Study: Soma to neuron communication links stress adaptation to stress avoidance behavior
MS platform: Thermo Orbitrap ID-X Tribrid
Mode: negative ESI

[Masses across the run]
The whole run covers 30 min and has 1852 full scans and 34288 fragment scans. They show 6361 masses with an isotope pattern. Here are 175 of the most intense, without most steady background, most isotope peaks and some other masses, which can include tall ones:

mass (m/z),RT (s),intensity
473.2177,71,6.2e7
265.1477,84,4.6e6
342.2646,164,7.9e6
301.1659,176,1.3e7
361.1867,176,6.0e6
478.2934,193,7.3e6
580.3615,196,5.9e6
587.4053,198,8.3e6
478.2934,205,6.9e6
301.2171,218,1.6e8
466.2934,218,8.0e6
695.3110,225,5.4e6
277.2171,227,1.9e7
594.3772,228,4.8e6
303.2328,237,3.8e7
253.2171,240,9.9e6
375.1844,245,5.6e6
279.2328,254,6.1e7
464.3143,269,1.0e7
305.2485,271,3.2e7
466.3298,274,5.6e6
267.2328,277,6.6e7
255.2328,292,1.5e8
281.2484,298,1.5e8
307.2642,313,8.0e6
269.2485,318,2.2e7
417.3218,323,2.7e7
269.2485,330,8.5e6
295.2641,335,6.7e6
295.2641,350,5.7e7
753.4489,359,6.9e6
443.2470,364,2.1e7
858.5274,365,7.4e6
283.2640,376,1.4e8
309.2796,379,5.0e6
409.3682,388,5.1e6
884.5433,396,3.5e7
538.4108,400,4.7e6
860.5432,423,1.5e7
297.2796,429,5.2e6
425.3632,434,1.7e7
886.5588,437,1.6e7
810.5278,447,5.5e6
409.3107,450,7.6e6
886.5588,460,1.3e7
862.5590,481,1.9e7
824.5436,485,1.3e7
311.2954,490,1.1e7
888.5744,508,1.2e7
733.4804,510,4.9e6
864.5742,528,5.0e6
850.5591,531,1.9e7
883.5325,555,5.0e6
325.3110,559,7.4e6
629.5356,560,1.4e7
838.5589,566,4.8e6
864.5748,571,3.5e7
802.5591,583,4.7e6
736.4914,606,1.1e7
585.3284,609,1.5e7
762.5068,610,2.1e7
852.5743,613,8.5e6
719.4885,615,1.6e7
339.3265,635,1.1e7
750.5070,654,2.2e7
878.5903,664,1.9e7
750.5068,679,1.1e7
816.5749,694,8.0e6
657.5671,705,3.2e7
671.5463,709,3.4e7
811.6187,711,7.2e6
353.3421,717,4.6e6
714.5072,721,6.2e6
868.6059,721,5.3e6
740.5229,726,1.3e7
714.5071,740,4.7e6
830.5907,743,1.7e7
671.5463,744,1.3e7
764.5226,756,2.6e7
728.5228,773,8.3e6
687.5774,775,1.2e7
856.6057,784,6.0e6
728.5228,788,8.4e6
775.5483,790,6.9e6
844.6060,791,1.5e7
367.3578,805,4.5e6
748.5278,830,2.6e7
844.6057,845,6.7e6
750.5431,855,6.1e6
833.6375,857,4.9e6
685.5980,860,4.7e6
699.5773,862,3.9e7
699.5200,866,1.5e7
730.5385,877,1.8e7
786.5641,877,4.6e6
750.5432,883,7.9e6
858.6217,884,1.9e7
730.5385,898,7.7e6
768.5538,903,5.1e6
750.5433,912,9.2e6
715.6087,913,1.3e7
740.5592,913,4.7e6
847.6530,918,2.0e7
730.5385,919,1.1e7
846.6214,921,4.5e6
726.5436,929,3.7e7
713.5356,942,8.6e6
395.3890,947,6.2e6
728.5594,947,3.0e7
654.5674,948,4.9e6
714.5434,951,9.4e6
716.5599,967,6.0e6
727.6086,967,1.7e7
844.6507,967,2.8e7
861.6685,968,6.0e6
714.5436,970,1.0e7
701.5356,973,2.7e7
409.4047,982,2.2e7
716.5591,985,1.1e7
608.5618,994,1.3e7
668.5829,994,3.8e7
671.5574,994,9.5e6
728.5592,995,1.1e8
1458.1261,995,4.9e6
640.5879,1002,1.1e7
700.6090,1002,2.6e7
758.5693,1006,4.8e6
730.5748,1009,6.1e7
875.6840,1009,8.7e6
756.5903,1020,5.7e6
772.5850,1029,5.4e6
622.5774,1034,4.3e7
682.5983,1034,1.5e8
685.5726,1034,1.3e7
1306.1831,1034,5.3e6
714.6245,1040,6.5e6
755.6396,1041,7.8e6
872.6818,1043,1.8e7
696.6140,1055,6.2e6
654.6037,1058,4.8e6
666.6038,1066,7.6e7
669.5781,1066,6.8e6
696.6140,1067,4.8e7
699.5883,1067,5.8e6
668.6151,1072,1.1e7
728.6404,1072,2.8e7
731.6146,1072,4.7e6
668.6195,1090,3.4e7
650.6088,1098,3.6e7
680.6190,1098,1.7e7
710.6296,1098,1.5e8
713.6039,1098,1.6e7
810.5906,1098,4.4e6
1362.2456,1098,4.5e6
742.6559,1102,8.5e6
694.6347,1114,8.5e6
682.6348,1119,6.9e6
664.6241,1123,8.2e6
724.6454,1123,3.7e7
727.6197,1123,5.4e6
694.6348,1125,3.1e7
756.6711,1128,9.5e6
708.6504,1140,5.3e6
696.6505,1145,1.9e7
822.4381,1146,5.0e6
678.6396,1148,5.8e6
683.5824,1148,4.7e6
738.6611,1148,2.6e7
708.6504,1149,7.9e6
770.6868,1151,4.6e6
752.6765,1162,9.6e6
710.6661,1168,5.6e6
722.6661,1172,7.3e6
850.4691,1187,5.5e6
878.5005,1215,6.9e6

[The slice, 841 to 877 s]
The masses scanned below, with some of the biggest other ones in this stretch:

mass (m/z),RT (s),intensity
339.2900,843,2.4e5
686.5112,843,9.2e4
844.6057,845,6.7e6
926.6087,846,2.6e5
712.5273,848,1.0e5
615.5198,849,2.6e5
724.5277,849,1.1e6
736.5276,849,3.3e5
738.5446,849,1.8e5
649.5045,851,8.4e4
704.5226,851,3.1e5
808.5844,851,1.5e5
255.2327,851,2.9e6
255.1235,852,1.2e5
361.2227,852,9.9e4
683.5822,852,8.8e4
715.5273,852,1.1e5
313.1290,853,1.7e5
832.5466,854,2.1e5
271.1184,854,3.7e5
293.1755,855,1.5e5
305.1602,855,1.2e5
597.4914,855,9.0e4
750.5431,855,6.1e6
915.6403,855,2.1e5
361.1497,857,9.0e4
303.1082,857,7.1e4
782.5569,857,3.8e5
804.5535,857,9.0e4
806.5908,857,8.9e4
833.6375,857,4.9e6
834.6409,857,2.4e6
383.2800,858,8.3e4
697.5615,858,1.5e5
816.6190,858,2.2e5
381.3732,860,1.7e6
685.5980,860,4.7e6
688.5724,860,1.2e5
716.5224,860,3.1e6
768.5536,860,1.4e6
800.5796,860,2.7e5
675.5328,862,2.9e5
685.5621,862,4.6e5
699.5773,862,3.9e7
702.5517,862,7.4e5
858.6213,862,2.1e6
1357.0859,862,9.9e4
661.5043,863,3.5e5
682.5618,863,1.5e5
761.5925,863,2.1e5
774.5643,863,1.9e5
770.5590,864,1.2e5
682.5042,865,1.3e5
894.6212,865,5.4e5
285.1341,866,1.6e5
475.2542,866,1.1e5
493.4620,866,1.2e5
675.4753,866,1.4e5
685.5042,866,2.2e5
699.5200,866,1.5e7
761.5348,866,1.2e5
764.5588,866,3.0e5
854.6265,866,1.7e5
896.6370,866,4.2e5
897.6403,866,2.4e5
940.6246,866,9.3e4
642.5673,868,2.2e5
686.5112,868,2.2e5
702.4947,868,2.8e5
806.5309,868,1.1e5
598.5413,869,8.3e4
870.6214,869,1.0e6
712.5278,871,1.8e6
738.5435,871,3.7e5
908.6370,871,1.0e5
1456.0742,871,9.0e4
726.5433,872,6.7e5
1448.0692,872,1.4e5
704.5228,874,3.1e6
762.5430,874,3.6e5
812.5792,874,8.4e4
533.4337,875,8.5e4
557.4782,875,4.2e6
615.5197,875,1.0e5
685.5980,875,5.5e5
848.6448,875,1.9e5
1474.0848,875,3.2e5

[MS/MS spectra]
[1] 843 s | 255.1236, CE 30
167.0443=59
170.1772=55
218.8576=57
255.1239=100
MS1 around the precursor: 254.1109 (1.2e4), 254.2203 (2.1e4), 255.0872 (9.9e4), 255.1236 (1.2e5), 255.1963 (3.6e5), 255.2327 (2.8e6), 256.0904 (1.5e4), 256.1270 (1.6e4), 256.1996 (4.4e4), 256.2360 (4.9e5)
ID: Best ion formula, uncertain: C13H19O5-. A better scan would help confirm this. The spectrum may be mixed.

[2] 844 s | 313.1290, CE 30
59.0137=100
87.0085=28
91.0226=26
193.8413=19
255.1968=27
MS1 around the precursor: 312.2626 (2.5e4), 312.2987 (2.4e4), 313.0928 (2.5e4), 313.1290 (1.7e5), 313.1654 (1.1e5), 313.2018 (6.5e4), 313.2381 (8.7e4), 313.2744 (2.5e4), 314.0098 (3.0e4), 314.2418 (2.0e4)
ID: Best ion formula, uncertain: C15H21O7-. A better scan would help confirm this. The spectrum may be mixed.
Peaks: m/z 87.0085 C3H3O3-; m/z 59.0137 C2H3O2-

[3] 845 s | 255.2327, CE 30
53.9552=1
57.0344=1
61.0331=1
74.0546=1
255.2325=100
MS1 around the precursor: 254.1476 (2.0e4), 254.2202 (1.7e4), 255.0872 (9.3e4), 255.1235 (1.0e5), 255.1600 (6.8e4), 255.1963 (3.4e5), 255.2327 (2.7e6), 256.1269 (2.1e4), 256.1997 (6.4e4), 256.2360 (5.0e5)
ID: Best ion formula, uncertain: C16H31O2-. Possibly formed in the source.

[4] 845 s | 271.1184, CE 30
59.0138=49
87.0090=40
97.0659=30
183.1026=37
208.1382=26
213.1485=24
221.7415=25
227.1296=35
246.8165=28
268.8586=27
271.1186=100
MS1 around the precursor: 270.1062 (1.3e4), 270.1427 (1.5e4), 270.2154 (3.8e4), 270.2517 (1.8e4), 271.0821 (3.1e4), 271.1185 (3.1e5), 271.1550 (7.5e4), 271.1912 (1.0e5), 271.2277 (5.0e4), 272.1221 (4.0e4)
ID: Best ion formula, uncertain: C13H19O6-.
Peaks: m/z 271.1186 C13H19O6- precursor; m/z 227.1296 C12H19O4-; m/z 183.1026 C10H15O3-; m/z 97.0659 C6H9O-; m/z 87.0090 C3H3O3-; m/z 59.0138 C2H3O2-

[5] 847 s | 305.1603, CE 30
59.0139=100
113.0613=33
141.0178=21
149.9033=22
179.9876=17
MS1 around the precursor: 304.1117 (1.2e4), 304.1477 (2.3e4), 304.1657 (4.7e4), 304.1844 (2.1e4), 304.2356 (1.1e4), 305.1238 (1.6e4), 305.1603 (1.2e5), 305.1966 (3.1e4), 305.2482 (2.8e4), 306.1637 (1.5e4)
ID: Composition C14H25O7-; not identified further.
Peaks: m/z 113.0613 C6H9O2-; m/z 59.0139 C2H3O2-

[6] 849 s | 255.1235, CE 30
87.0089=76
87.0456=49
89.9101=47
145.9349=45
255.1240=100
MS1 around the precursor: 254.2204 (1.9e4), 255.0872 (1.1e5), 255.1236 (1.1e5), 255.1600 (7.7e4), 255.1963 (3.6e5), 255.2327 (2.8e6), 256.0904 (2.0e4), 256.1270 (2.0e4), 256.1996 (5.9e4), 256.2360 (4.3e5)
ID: Composition C13H19O5-; not identified further.
Peaks: m/z 255.1240 C13H19O5- precursor; m/z 87.0456 C4H7O2-; m/z 87.0089 C3H3O3-

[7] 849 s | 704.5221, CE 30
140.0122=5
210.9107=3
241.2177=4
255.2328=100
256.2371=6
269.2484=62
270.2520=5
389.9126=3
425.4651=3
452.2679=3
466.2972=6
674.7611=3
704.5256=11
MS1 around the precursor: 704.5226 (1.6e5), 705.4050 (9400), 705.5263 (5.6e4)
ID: Lipid: PE 16:0_17:0 (C38H76NO8P, [M-H]-). The spectrum gives chain length, not branching or attachment site.
Peaks: m/z 704.5256 C38H75NO8P- precursor; m/z 269.2484 C17H33O2-; m/z 255.2328 C16H31O2-; m/z 140.0122 C2H7NO4P-

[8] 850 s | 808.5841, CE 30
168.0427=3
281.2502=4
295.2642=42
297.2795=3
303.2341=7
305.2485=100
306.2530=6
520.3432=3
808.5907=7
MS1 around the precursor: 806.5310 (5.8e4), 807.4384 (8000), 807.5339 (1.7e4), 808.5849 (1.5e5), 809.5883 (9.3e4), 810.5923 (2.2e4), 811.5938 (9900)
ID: Likely formula C46H84NO8P ([M-H]-, ion C46H83NO8P-). Likely class: Glycerophospholipids.
Peaks: m/z 808.5907 C46H83NO8P- precursor; m/z 305.2485 C20H33O2-; m/z 295.2642 C19H35O2-

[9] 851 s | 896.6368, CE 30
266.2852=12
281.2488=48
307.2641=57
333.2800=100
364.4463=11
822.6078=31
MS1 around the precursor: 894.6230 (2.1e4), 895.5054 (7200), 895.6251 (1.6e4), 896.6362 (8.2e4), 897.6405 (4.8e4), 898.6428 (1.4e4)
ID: Likely formula C48H88NO8P ([M+CH3COO]-, ion C50H91NO10P-). Likely class: Glycerophospholipids.
Peaks: m/z 333.2800 C22H37O2-; m/z 307.2641 C20H35O2-; m/z 281.2488 C18H33O2-; m/z 266.2852 C18H36N-

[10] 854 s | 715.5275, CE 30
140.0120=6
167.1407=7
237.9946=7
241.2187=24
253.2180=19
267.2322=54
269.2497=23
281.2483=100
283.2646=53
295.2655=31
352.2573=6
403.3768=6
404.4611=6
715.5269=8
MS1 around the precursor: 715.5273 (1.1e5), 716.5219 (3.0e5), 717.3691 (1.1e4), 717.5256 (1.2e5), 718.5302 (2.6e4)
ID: Probably PA 37:1, C40H77O8P, as [M-H]-.
Peaks: m/z 715.5269 C40H76O8P- precursor; m/z 283.2646 C18H35O2-; m/z 281.2483 C18H33O2-; m/z 267.2322 C17H31O2-; m/z 253.2180 C16H29O2-

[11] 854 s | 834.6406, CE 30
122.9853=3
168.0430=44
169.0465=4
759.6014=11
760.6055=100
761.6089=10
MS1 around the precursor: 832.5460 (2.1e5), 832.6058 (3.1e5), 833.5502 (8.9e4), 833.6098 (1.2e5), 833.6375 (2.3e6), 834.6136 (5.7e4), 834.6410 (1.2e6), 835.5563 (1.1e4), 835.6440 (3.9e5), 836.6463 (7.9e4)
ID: Best ion formula, uncertain: C45H90N2O9P-. What was isolated is the M+1 isotope of that ion.

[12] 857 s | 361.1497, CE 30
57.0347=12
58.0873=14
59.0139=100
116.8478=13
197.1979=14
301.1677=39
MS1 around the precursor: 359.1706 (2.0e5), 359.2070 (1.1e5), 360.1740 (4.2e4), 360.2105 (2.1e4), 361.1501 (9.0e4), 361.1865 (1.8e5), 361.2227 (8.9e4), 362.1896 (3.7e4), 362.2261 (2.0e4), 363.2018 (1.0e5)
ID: Best ion formula, uncertain: C16H25O9-. A better scan would help confirm this. The spectrum may be mixed.
Peaks: m/z 59.0139 C2H3O2-; m/z 57.0347 C3H5O-

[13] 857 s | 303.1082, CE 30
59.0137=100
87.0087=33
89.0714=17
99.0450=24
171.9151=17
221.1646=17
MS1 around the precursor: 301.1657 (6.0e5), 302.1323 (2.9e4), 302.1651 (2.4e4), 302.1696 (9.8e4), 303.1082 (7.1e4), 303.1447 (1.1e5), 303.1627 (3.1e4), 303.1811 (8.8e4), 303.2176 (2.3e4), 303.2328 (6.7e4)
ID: Best ion formula, uncertain: C13H19O8-. The spectrum may be mixed.
Peaks: m/z 99.0450 C5H7O2-; m/z 87.0087 C3H3O3-; m/z 59.0137 C2H3O2-

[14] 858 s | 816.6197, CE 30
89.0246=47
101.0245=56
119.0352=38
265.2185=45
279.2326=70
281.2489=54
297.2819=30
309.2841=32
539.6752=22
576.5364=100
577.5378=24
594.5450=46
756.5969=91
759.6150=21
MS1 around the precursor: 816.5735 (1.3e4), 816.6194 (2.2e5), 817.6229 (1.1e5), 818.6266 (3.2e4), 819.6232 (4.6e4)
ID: Likely formula C43H83NO9 ([M+CH3COO]-, ion C45H86NO11-). Likely class: Sphingolipids.
Peaks: m/z 594.5450 C37H72NO4-; m/z 576.5364 C37H70NO3-; m/z 281.2489 C18H33O2-; m/z 279.2326 C18H31O2-; m/z 119.0352 C4H7O4-; m/z 101.0245 C4H5O3-; m/z 89.0246 C3H5O3-

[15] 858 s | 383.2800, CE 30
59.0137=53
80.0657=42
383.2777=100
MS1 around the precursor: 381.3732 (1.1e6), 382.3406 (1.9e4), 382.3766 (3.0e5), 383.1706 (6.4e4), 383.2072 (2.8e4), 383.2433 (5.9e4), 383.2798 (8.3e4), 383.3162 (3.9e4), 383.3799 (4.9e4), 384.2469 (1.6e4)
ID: Best ion formula, uncertain: C22H39O5-. A better scan would help confirm this. The spectrum may be mixed.
Peaks: m/z 383.2777 C22H39O5- precursor; m/z 59.0137 C2H3O2-

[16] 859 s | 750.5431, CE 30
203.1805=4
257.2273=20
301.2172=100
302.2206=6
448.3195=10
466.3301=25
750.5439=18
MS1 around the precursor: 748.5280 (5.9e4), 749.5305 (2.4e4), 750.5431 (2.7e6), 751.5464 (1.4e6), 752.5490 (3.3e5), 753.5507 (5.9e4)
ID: Likely formula C43H78NO7P ([M-H]-, ion C43H77NO7P-). Likely class: Glycerophospholipids.
Peaks: m/z 750.5439 C43H77NO7P- precursor; m/z 466.3301 C23H49NO6P-; m/z 448.3195 C23H47NO5P-; m/z 301.2172 C20H29O2-; m/z 257.2273 C19H29-

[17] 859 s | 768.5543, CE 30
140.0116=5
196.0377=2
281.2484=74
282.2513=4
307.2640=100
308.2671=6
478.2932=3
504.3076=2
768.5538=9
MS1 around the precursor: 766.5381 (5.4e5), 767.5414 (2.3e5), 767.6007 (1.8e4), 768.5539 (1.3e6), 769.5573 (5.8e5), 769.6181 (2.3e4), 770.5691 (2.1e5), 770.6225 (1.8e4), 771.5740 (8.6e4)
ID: Level 3: PE 18:1_20:2 | C43H80NO8P | [M-H]-.
Peaks: m/z 768.5538 C43H79NO8P- precursor; m/z 307.2640 C20H35O2-; m/z 281.2484 C18H33O2-; m/z 140.0116 C2H7NO4P-

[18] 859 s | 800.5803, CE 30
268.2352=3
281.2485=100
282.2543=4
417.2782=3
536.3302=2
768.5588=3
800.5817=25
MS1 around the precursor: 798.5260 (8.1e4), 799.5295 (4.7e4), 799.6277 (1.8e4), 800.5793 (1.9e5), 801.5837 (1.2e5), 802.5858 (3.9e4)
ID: Likely formula C44H84NO9P ([M-H]-, ion C44H83NO9P-). Likely class: Glycerophospholipids.
Peaks: m/z 800.5817 C44H83NO9P- precursor; m/z 281.2485 C18H33O2-

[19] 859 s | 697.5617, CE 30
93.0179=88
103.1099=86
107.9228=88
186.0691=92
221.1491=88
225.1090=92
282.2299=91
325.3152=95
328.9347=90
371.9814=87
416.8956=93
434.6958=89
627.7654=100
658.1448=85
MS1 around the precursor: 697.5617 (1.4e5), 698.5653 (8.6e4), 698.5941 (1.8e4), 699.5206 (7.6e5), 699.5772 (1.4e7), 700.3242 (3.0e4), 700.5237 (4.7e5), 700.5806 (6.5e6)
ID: Best ion formula, uncertain: C41H77O8-. Some main peaks are unassigned, so the spectrum may be mixed.

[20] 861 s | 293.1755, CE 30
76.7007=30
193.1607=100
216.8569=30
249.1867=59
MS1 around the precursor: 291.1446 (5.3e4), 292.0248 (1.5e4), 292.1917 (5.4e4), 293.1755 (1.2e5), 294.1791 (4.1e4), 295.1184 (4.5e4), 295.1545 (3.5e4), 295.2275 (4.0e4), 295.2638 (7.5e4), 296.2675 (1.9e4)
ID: Likely formula C17H26O4 ([M-H]-, ion C17H25O4-). A better scan would help confirm this.
Structure candidates for C17H26O4 [M-H]-, most likely first: CC(C(=O)O)C(=O)OC1(C(C)C)C2CC3CC(C2)CC1C3 (8%); CC(C(=O)O)C(=O)OC1(C(C)C)CC2CC1C1CCCC21 (4%); none of these (88%)
Peaks: m/z 249.1867 C16H25O2-; m/z 193.1607 C13H21O-

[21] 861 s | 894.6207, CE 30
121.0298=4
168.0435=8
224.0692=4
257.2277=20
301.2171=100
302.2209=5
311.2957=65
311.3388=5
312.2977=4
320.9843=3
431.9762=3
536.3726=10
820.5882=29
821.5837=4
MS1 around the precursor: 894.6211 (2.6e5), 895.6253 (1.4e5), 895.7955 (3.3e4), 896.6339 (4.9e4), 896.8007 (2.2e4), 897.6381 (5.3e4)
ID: The fragments point to phosphatidylcholine: PC 20:0_20:5, C48H86NO8P, [M+CH3COO]-.
Peaks: m/z 820.5882 C47H83NO8P-; m/z 536.3726 C27H55NO7P-; m/z 311.2957 C20H39O2-; m/z 301.2171 C20H29O2-; m/z 257.2277 C19H29-; m/z 168.0435 C4H11NO4P-

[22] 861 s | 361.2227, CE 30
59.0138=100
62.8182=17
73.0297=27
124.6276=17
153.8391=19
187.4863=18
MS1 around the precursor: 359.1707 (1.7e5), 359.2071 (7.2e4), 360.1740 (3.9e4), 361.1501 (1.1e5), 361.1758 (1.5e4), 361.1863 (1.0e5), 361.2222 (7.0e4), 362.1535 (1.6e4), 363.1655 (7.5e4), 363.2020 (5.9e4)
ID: Composition C18H33O7-; not identified further. The spectrum may be mixed.
Peaks: m/z 73.0297 C3H5O2-; m/z 59.0138 C2H3O2-

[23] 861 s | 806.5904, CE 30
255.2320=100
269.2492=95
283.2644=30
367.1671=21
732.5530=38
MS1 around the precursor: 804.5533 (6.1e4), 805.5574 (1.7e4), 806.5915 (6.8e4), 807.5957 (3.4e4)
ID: Level 3: PC 16:0_17:0 | C41H82NO8P | [M+CH3COO]-.
Peaks: m/z 732.5530 C40H79NO8P-; m/z 367.1671 C19H28O5P-; m/z 283.2644 C18H35O2-; m/z 269.2492 C17H33O2-; m/z 255.2320 C16H31O2-

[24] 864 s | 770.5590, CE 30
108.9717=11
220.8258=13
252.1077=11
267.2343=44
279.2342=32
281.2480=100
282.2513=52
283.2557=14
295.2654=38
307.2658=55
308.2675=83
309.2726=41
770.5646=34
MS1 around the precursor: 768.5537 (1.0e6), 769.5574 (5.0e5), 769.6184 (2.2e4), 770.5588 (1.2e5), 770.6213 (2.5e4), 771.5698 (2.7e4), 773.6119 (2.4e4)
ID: Best ion formula, uncertain: C43H79NO8P-. What was isolated is the M+2 isotope of that ion.

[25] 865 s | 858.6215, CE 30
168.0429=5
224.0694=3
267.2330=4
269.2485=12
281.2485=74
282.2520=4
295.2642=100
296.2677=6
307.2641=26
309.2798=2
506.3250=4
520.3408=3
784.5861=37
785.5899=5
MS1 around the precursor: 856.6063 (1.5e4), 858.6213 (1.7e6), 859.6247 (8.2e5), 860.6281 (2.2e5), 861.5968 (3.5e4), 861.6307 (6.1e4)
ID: Fragments are those of a phosphatidylcholine. Mass fits PC 18:1_19:1, C45H86NO8P, as [M+CH3COO]-.
Peaks: m/z 784.5861 C44H83NO8P-; m/z 506.3250 C25H49NO7P-; m/z 307.2641 C20H35O2-; m/z 295.2642 C19H35O2-; m/z 281.2485 C18H33O2-; m/z 269.2485 C17H33O2-; m/z 168.0429 C4H11NO4P-

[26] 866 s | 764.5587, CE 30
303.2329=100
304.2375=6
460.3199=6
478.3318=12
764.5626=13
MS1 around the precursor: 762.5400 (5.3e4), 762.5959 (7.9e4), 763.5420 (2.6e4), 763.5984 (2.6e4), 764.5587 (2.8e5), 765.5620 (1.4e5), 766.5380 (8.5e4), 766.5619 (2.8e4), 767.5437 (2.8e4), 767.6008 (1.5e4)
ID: Likely formula C44H80NO7P ([M-H]-, ion C44H79NO7P-). Likely class: Glycerophospholipids.
Peaks: m/z 764.5626 C44H79NO7P- precursor; m/z 460.3199 C24H47NO5P-; m/z 303.2329 C20H31O2-

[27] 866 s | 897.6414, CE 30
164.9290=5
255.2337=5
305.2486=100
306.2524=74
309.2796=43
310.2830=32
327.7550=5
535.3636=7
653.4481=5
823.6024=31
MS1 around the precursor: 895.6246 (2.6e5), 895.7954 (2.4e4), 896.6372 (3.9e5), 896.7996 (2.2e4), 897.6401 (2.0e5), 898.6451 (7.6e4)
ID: [M+CH3COO]- of PC 40:4, C48H88NO8P. What was isolated is the M+1 isotope of that ion.

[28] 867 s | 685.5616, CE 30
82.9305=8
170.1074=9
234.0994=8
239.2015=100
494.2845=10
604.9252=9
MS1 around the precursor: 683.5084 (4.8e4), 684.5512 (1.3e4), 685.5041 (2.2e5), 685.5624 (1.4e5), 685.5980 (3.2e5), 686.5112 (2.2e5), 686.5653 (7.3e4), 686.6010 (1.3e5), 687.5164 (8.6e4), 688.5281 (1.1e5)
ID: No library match. Ranked ion formulas (unconfirmed): C40H77O8- 0.25. The spectrum may be mixed.

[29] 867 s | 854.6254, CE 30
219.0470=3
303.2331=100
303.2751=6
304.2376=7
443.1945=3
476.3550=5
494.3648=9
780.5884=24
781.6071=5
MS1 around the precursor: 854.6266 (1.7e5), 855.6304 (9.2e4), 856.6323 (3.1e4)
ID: A weak lead: PC O-38:4, C46H86NO7P, [M+CH3COO]-.
Peaks: m/z 303.2331 C20H31O2-

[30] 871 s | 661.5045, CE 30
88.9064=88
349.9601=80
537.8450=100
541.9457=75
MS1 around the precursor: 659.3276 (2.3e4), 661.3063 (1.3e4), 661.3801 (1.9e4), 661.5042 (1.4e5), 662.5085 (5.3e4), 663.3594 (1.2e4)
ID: Reads as inorganic or metal-containing ion.

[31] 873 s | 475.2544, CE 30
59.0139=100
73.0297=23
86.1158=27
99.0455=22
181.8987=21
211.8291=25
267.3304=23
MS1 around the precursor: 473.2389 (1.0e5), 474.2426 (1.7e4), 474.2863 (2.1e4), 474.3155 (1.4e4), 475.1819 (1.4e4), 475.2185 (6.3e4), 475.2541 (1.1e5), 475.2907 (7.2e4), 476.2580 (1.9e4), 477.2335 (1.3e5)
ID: Composition C23H39O10-; not identified further. A better scan would help confirm this. The spectrum may be mixed.
Peaks: m/z 99.0455 C5H7O2-; m/z 73.0297 C3H5O2-; m/z 59.0139 C2H3O2-

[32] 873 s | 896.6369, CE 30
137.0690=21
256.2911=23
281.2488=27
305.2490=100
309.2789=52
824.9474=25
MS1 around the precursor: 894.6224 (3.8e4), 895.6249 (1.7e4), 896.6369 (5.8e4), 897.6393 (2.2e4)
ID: Likely formula C48H88NO8P ([M+CH3COO]-, ion C50H91NO10P-). Likely class: Glycerophospholipids. A better scan would help confirm this.
Peaks: m/z 309.2789 C20H37O2-; m/z 305.2490 C20H33O2-; m/z 281.2488 C18H33O2-

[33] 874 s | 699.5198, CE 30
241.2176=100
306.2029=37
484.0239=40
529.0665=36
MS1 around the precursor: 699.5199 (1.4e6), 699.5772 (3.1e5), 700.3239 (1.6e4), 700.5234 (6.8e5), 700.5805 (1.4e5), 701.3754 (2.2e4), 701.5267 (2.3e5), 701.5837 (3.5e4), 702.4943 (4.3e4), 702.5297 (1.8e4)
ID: Best ion formula, uncertain: C43H71O7-.

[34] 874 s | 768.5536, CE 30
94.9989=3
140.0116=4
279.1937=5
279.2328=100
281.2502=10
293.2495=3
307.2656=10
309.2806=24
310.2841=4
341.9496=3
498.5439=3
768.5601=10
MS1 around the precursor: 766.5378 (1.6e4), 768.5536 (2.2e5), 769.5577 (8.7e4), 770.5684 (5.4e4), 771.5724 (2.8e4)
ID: [M-H]- of PE 38:3, C43H80NO8P (rule-based lipid annotation). Only the total of carbons and double bonds is known.
Peaks: m/z 768.5601 C43H79NO8P- precursor; m/z 309.2806 C20H37O2-; m/z 279.2328 C18H31O2-

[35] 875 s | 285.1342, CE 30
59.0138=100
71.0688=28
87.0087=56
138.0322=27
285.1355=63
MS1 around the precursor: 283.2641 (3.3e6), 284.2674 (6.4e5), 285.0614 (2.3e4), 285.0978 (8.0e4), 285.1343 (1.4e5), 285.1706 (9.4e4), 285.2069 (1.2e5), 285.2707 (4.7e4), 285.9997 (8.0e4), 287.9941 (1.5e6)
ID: Best ion formula, uncertain: C14H21O6-. The spectrum may be mixed.
Structure candidates for C14H22O6 [M-H]-, most likely first: 2-(3,7-dimethylocta-2,6-dienoxy)-3-hydroxybutanedioic acid, CC(C)=CCCC(C)=CCOC(C(=O)O)C(O)C(=O)O (11%); none of these (89%)
Peaks: m/z 285.1355 C14H21O6- precursor; m/z 138.0322 C7H6O3-•; m/z 87.0087 C3H3O3-; m/z 59.0138 C2H3O2-

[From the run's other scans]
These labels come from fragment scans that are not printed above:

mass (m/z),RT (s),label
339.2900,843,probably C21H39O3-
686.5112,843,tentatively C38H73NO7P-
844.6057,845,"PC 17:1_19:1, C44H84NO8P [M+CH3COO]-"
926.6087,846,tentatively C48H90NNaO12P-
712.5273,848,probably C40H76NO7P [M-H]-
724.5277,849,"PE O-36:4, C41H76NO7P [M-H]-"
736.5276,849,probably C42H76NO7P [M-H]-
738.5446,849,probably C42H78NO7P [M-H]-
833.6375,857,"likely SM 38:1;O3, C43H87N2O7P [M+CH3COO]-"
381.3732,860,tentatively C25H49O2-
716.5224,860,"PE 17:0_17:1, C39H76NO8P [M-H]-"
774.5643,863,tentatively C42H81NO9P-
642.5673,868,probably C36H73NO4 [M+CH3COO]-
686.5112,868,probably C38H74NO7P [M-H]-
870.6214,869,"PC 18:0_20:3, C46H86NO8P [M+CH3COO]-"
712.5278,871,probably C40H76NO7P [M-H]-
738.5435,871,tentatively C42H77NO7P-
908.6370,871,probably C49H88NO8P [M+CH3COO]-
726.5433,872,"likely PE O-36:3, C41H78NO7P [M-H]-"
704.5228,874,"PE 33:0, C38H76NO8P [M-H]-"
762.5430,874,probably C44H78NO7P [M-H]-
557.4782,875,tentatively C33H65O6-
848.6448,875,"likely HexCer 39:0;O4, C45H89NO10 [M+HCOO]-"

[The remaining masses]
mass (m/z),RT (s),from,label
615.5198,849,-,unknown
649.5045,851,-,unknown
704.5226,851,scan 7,"PE 16:0_17:0, C38H76NO8P [M-H]-"
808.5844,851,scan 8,probably C46H84NO8P [M-H]-
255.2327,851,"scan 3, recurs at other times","tentatively C16H31O2- (perhaps background, or a peak's tail)"
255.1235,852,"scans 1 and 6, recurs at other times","tentatively C13H19O5- (the spectrum may be mixed) (perhaps background, or a peak's tail)"
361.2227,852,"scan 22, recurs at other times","C18H33O7- (the spectrum may be mixed) (perhaps background, or a peak's tail)"
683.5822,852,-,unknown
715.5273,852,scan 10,"likely PA 37:1, C40H77O8P [M-H]-"
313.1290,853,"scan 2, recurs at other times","tentatively C15H21O7- (the spectrum may be mixed) (perhaps background, or a peak's tail)"
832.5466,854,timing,probably [M-H+CH3COONa]- of the molecule that gives 750.5431 (C43H78NO7P)
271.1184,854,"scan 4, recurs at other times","tentatively C13H19O6- (perhaps background, or a peak's tail)"
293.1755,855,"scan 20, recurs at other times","probably C17H26O4 [M-H]- (perhaps background, or a peak's tail)"
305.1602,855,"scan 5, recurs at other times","C14H25O7- (perhaps background, or a peak's tail)"
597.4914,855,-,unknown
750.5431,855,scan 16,probably C43H78NO7P [M-H]-
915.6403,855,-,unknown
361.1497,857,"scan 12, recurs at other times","tentatively C16H25O9- (the spectrum may be mixed) (perhaps background, or a peak's tail)"
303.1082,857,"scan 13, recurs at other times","tentatively C13H19O8- (the spectrum may be mixed) (perhaps background, or a peak's tail)"
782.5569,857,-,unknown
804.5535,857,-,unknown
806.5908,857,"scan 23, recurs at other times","PC 16:0_17:0, C41H82NO8P [M+CH3COO]- (perhaps background, or a peak's tail)"
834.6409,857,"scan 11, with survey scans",probably an isotope peak of 833.6375
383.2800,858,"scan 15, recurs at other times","tentatively C22H39O5- (the spectrum may be mixed) (perhaps background, or a peak's tail)"
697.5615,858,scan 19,tentatively C41H77O8- (the spectrum may be mixed)
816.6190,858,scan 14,probably C43H83NO9 [M+CH3COO]-
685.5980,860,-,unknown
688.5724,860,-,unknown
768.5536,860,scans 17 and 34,"PE 18:1_20:2, C43H80NO8P [M-H]-"
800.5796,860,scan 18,probably C44H84NO9P [M-H]-
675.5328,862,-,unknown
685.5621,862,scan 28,unknown
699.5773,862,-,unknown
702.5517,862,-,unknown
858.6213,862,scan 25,"PC 18:1_19:1, C45H86NO8P [M+CH3COO]-"
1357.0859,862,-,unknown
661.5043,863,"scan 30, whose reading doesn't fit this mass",unknown
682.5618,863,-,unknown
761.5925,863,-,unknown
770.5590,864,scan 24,perhaps an isotope peak of C43H79NO8P-
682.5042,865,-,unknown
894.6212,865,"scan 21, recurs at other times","PC 20:0_20:5, C48H86NO8P [M+CH3COO]- (perhaps background, or a peak's tail)"
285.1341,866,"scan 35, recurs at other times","tentatively C14H21O6- (the spectrum may be mixed) (perhaps background, or a peak's tail)"
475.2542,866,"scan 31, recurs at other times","probably C23H39O10- (the spectrum may be mixed) (perhaps background, or a peak's tail)"
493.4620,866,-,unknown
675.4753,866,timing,probably [M+Cl]- of the molecule that gives 699.5200 (tentatively C41H68O5)
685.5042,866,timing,probably [M+HCOO]- of the molecule that gives 699.5200 (tentatively C41H68O5)
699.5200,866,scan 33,"tentatively C43H71O7-, which with 685.5042, 675.4753 and 702.4947 fits [M+CH3COO]- of C41H68O5"
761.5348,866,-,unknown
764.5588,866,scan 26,probably C44H80NO7P [M-H]-
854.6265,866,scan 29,"tentatively PC O-38:4, C46H86NO7P [M+CH3COO]-"
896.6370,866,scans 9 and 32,probably C48H88NO8P [M+CH3COO]-
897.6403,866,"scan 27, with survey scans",probably an isotope peak of 896.6370
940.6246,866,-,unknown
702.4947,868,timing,probably [M+NO3]- of the molecule that gives 699.5200 (tentatively C41H68O5)
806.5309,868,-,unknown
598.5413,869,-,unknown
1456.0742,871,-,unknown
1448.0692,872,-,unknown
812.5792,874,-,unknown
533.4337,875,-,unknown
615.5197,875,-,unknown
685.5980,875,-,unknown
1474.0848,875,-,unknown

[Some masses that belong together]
- At 855 s, 2 masses probably come from one molecule, C43H78NO7P: 750.5431 [M-H]- and 832.5466 [M-H+CH3COONa]-.
- At 866 s, 4 masses probably come from one molecule, C41H68O5: 699.5200 [M+CH3COO]-, 685.5042 [M+HCOO]-, 675.4753 [M+Cl]- and 702.4947 [M+NO3]-.